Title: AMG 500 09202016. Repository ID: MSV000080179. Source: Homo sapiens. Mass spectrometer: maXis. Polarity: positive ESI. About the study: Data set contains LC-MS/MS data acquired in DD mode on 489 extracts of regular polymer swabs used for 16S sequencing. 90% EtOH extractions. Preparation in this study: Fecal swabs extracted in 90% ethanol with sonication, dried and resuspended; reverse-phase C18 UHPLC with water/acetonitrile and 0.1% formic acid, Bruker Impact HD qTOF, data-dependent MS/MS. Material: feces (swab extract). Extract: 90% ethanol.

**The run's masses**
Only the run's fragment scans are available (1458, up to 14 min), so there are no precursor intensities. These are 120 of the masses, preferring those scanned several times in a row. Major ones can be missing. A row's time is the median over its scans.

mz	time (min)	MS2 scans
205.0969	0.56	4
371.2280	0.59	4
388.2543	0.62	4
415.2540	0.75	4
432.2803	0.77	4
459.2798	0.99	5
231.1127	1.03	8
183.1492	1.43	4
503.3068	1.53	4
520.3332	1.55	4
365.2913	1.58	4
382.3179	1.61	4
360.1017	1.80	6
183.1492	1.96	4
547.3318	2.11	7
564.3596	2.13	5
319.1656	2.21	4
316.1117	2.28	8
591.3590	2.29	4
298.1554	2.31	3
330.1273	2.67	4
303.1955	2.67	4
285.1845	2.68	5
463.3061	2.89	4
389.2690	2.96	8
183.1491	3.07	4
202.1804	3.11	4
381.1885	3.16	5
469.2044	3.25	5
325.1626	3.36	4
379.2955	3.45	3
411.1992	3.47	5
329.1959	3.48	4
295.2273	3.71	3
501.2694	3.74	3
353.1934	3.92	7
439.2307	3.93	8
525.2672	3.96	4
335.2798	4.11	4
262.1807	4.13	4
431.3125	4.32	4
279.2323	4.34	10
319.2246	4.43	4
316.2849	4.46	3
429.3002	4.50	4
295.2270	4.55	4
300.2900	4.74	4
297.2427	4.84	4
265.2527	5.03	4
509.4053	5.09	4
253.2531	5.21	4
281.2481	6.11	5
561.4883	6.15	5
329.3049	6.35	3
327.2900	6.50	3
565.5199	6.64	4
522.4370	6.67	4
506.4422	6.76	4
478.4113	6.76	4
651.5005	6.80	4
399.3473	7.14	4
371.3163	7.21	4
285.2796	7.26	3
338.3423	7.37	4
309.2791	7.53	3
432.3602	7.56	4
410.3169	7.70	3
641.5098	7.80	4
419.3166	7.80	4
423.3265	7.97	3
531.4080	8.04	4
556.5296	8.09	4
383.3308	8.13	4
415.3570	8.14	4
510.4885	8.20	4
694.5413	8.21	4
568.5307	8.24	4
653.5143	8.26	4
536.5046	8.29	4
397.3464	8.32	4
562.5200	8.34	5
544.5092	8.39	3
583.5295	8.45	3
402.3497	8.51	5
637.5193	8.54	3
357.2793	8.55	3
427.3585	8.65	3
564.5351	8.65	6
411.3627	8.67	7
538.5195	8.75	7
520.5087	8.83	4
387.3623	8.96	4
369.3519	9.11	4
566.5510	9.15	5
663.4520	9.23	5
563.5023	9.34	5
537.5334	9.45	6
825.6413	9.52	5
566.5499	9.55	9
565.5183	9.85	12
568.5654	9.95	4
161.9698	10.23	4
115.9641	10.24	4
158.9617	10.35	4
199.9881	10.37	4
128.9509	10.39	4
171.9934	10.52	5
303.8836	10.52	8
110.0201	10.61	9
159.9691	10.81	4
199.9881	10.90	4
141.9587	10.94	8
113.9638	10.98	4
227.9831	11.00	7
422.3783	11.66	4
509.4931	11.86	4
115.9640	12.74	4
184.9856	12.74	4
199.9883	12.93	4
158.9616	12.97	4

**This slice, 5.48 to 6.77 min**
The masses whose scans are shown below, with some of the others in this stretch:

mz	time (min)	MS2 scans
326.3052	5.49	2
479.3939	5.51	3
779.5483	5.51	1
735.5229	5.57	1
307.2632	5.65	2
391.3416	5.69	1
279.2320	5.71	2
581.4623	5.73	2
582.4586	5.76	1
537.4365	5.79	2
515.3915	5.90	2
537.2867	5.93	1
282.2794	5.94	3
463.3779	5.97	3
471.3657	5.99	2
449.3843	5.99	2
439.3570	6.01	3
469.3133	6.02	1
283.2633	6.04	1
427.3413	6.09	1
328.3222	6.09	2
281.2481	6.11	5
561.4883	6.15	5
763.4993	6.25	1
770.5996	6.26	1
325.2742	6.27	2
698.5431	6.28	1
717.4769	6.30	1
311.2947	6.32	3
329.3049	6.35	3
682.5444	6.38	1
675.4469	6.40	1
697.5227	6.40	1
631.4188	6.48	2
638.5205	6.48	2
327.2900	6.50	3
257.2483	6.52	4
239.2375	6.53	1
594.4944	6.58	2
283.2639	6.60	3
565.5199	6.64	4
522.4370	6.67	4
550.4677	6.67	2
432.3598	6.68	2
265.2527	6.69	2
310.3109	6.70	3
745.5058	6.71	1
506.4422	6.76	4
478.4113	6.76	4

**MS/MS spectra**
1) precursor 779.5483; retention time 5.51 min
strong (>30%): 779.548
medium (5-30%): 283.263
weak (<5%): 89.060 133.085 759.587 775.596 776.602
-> [M+Na]+ of C39H80O13; a weak lead is CCCCCCCCCCCCCOCCCCOCCOCCOCCOCCOCCOCCOCCOCCOCCOCCOCCO or something close to it. Confidence 0.52. Class: Organooxygen compounds. Another ion of the same compound would help confirm this.
Annotated peaks: 89.060 C4H9O2+ | 283.263 C18H35O2+ | 779.548 precursor

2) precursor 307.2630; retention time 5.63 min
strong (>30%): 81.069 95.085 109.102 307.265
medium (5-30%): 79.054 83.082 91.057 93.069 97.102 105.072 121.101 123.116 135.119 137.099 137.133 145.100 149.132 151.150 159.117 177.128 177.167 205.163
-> Ion formula probably C20H35O2+. Another ion of the same compound would help confirm this. Confidence 0.68.
Annotated peaks: 79.054 C6H7+ | 81.069 C6H9+ | 95.085 C7H11+ | 97.102 C7H13+ | 109.102 C8H13+ | 121.101 C9H13+ | 137.133 C10H17+ | 149.132 C11H17+ | 159.117 C12H15+ | 177.128 C12H17O+ | 307.265 precursor

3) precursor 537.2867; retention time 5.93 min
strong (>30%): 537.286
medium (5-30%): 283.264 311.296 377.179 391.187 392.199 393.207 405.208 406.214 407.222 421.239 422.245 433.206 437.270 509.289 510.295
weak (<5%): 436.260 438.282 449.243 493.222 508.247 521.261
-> Ion formula probably C33H37N4O3+. This scan alone may not settle the call.

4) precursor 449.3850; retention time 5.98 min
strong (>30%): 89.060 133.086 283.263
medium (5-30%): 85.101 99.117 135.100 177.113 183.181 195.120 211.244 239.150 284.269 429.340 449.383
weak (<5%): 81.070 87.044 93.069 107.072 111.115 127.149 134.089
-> The ion is C25H53O6+. Confidence 0.93. Class: Organooxygen compounds.
Annotated peaks: 81.070 C6H9+ | 85.101 C6H13+ | 87.044 C4H7O2+ | 99.117 C7H15+ | 127.149 C9H19+ | 239.150 C10H23O6+ | 449.383 precursor

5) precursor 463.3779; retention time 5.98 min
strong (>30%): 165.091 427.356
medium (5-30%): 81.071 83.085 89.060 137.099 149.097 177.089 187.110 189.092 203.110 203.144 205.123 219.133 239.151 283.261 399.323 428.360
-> [M+H]+ of C29H50O4; a weak lead is Cc1c(C)c2c(c(C)c1O)CCC(C)(CCCC(C)CCCC(C)(O)CCCC(C)(C)O)O2 or something close to it. Confidence 0.51. Class: Prenol lipids.
Annotated peaks: 83.085 C6H11+ | 165.091 C10H13O2+ | 189.092 C12H13O2+ | 203.144 C14H19O+ | 205.123 C13H17O2+ | 427.356 C29H47O2+ (loss of 2 H2O)
Candidates for C29H50O4 [M+H]+, with the chance of each: Cc1c(C)c2c(c(C)c1O)CCC(C)(CCCC(C)CCCC(C)(O)CCCC(C)(C)O)O2 (37%) | CC1=C(C)C(=O)C(CCC(C)(O)CCCC(C)CCCC(C)CCCC(C)(C)O)=C(C)C1=O (10%) | Cc1c(C)c2c(c(C)c1O)CCC(C)(CCCC(C)CC(O)CC(C)CCCC(C)(C)O)O2 (9%) | Cc1c(C)c2c(c(C)c1O)CC(O)C(C)(CCCC(C)CCCC(C)CCCC(C)CO)O2 (in silico) (4%) | not listed (40%)

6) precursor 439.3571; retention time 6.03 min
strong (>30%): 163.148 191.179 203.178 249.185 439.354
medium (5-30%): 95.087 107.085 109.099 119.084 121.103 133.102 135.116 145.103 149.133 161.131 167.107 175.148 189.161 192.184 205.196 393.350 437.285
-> Small ions: 163.148 C12H19+, 149.133 C11H17+, 133.102 C10H13+.

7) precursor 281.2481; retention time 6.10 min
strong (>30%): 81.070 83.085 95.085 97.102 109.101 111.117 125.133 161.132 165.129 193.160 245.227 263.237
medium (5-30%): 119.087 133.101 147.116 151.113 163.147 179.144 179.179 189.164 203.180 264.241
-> Likely formula C18H32O2 ([M+H]+, ion C18H33O2+). Confidence 0.83. Class: Fatty Acyls.
Annotated peaks: 81.070 C6H9+ | 83.085 C6H11+ | 95.085 C7H11+ | 97.102 C7H13+ | 109.101 C8H13+ | 111.117 C8H15+ | 125.133 C9H17+ | 133.101 C10H13+ | 147.116 C11H15+ | 163.147 C12H19+ | 179.144 C12H19O+ | 179.179 C13H23+ | 193.160 C13H21O+ (loss of C5H12O) | 203.180 C15H23+ | 245.227 C18H29+ (loss of 2 H2O) | 263.237 C18H31O+ (loss of H2O)

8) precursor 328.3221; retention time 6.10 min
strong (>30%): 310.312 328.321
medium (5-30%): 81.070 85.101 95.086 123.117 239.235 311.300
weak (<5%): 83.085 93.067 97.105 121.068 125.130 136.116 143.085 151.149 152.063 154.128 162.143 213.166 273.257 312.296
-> The ion is C20H42NO2+.

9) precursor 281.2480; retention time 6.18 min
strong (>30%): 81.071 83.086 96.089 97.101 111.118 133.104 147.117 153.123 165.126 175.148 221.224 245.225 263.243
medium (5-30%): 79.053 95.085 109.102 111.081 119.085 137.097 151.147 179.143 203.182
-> The ion is C18H33O2+. This scan alone may not settle the call.

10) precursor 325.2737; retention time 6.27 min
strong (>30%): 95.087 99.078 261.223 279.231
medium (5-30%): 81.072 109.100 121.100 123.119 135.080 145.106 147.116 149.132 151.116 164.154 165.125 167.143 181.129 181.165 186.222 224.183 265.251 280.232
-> A weak lead: FA 18:2;O ethyl ester, C20H36O3, [M+H]+.

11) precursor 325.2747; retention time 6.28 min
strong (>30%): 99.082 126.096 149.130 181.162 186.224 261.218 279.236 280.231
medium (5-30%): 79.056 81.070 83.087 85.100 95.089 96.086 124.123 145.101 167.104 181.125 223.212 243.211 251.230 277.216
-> The ion is C20H37O3+. This scan alone may not settle the call. Much of the strong signal is not assigned to this ion.

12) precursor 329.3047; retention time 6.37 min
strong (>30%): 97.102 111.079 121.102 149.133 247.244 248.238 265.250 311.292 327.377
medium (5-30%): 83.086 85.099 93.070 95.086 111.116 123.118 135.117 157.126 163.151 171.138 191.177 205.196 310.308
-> Likely formula C20H40O3 ([M+H]+, ion C20H41O3+).

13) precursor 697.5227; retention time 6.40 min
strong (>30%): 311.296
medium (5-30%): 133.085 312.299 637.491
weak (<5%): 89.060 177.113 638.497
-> Unassigned.

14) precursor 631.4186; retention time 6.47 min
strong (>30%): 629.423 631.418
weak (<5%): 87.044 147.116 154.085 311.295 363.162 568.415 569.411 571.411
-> Small ions: 147.116 C11H15+, 87.044 C4H7O2+.

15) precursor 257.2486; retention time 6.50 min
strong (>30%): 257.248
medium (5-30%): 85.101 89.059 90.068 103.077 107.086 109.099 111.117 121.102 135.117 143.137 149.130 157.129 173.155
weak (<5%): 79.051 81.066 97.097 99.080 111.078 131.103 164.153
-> The ion is C16H33O2+. This scan alone may not settle the call.

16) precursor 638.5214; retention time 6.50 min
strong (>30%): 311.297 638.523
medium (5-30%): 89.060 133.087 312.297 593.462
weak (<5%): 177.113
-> Ion formula probably C34H72NO9+. This scan alone may not settle the call.

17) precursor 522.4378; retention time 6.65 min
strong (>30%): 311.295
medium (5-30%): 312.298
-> The ion is C28H60NO7+. Much of the strong signal is not assigned to this ion.

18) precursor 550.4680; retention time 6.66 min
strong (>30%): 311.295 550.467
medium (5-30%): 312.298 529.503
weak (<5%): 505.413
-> The ion is C30H64NO7+. Much of the strong signal is not assigned to this ion.

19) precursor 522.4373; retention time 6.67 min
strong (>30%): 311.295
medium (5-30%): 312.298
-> The ion is C28H60NO7+. Much of the strong signal is not assigned to this ion.

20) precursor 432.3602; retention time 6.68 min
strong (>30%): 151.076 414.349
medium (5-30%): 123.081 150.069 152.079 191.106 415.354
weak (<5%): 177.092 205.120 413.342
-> Precursor loses H2O to 414.349. Small ions: 151.076 C9H11O2+. Formula candidates: C24H51NO3P+ 0.24.

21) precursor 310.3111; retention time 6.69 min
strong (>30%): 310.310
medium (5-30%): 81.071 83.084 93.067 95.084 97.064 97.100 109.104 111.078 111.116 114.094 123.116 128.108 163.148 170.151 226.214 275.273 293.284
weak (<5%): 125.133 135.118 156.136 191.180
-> A weak lead: FA 20:1 amide, C20H39NO, [M+H]+.

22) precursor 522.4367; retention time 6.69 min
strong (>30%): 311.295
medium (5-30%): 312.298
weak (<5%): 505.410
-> The ion is C28H60NO7+. Much of the strong signal is not assigned to this ion.

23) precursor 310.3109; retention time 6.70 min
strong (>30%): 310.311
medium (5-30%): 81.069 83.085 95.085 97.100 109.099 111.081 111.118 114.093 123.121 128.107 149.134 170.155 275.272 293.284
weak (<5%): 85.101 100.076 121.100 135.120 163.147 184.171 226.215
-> Likely the lipid FA 20:1 amide (C20H39NO, [M+H]+).

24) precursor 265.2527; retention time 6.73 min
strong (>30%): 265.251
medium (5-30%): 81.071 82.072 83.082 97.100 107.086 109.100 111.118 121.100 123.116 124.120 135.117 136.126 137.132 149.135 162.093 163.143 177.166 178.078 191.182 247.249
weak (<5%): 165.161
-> The ion is C18H33O+.

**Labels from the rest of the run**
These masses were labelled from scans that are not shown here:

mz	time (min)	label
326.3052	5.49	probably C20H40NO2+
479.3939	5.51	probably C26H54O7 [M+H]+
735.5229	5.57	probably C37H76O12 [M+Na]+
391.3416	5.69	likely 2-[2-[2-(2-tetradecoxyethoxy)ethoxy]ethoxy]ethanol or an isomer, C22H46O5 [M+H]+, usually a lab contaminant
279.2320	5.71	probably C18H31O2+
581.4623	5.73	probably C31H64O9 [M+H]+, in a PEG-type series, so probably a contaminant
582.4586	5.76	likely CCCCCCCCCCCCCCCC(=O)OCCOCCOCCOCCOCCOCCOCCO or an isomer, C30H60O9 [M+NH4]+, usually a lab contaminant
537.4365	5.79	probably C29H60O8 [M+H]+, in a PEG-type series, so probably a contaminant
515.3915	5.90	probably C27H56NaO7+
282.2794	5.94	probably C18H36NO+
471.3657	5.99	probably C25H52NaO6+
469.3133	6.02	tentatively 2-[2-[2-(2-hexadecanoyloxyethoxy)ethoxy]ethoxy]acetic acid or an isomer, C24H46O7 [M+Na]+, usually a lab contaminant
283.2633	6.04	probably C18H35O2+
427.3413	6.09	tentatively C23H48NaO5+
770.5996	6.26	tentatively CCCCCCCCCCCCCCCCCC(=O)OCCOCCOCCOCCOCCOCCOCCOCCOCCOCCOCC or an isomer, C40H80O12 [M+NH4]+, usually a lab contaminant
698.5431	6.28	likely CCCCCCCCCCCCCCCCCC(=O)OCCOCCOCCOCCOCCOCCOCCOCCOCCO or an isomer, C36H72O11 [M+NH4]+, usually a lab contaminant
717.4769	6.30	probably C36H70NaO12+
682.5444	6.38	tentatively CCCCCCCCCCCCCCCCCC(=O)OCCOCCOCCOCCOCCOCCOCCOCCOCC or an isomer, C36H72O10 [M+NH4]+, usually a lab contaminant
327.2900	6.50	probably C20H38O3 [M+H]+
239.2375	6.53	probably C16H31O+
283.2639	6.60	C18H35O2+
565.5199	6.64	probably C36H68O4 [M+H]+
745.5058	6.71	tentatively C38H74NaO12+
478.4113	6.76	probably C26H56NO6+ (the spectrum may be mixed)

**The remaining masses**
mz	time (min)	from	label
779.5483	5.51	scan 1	tentatively CCCCCCCCCCCCCOCCCCOCCOCCOCCOCCOCCOCCOCCOCCOCCOCCOCCO or an isomer, C39H80O13 [M+Na]+, usually a lab contaminant
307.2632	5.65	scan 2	tentatively C20H35O2+
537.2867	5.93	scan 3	tentatively C33H37N4O3+
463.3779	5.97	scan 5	tentatively Cc1c(C)c2c(c(C)c1O)CCC(C)(CCCC(C)CCCC(C)(O)CCCC(C)(C)O)O2 or an isomer, C29H50O4 [M+H]+
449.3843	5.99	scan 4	C25H53O6+, in a PEG-type series, so probably a contaminant
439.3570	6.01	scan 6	unknown
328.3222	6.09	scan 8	probably C20H42NO2+
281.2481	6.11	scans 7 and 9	probably C18H32O2 [M+H]+
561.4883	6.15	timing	probably [2M+H]+ of the molecule that gives 281.2481 (C18H32O2)
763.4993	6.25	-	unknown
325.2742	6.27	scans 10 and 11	tentatively FA 18:2;O ethyl ester, C20H36O3 [M+H]+
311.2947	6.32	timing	probably [M+H-H2O]+ of the molecule that gives 329.3049 (C20H40O3)
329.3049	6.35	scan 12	probably C20H40O3 [M+H]+
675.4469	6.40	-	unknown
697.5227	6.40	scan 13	unknown
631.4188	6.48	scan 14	unknown
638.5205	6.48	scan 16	tentatively C34H72NO9+, in a PEG-type series, so probably a contaminant
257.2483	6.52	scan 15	probably C16H33O2+
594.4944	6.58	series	probably a PEG-type polymer or detergent, in a series 44.026 Da apart in neutral mass
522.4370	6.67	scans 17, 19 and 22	probably C28H60NO7+ (the spectrum may be mixed)
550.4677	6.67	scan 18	probably C30H64NO7+ (the spectrum may be mixed), in a PEG-type series, so probably a contaminant
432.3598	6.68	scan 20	unknown
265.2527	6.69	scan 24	probably C18H33O+
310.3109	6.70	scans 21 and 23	likely FA 20:1 amide, C20H39NO [M+H]+
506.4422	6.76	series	probably a PEG-type polymer or detergent, in a series 44.026 Da apart in neutral mass

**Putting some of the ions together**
- At 6.11 min, 2 masses probably come from one molecule, C18H32O2: 281.2481 [M+H]+ and 561.4883 [2M+H]+.
- At 6.35 min, 2 masses probably come from one molecule, C20H40O3: 329.3049 [M+H]+ and 311.2947 [M+H-H2O]+.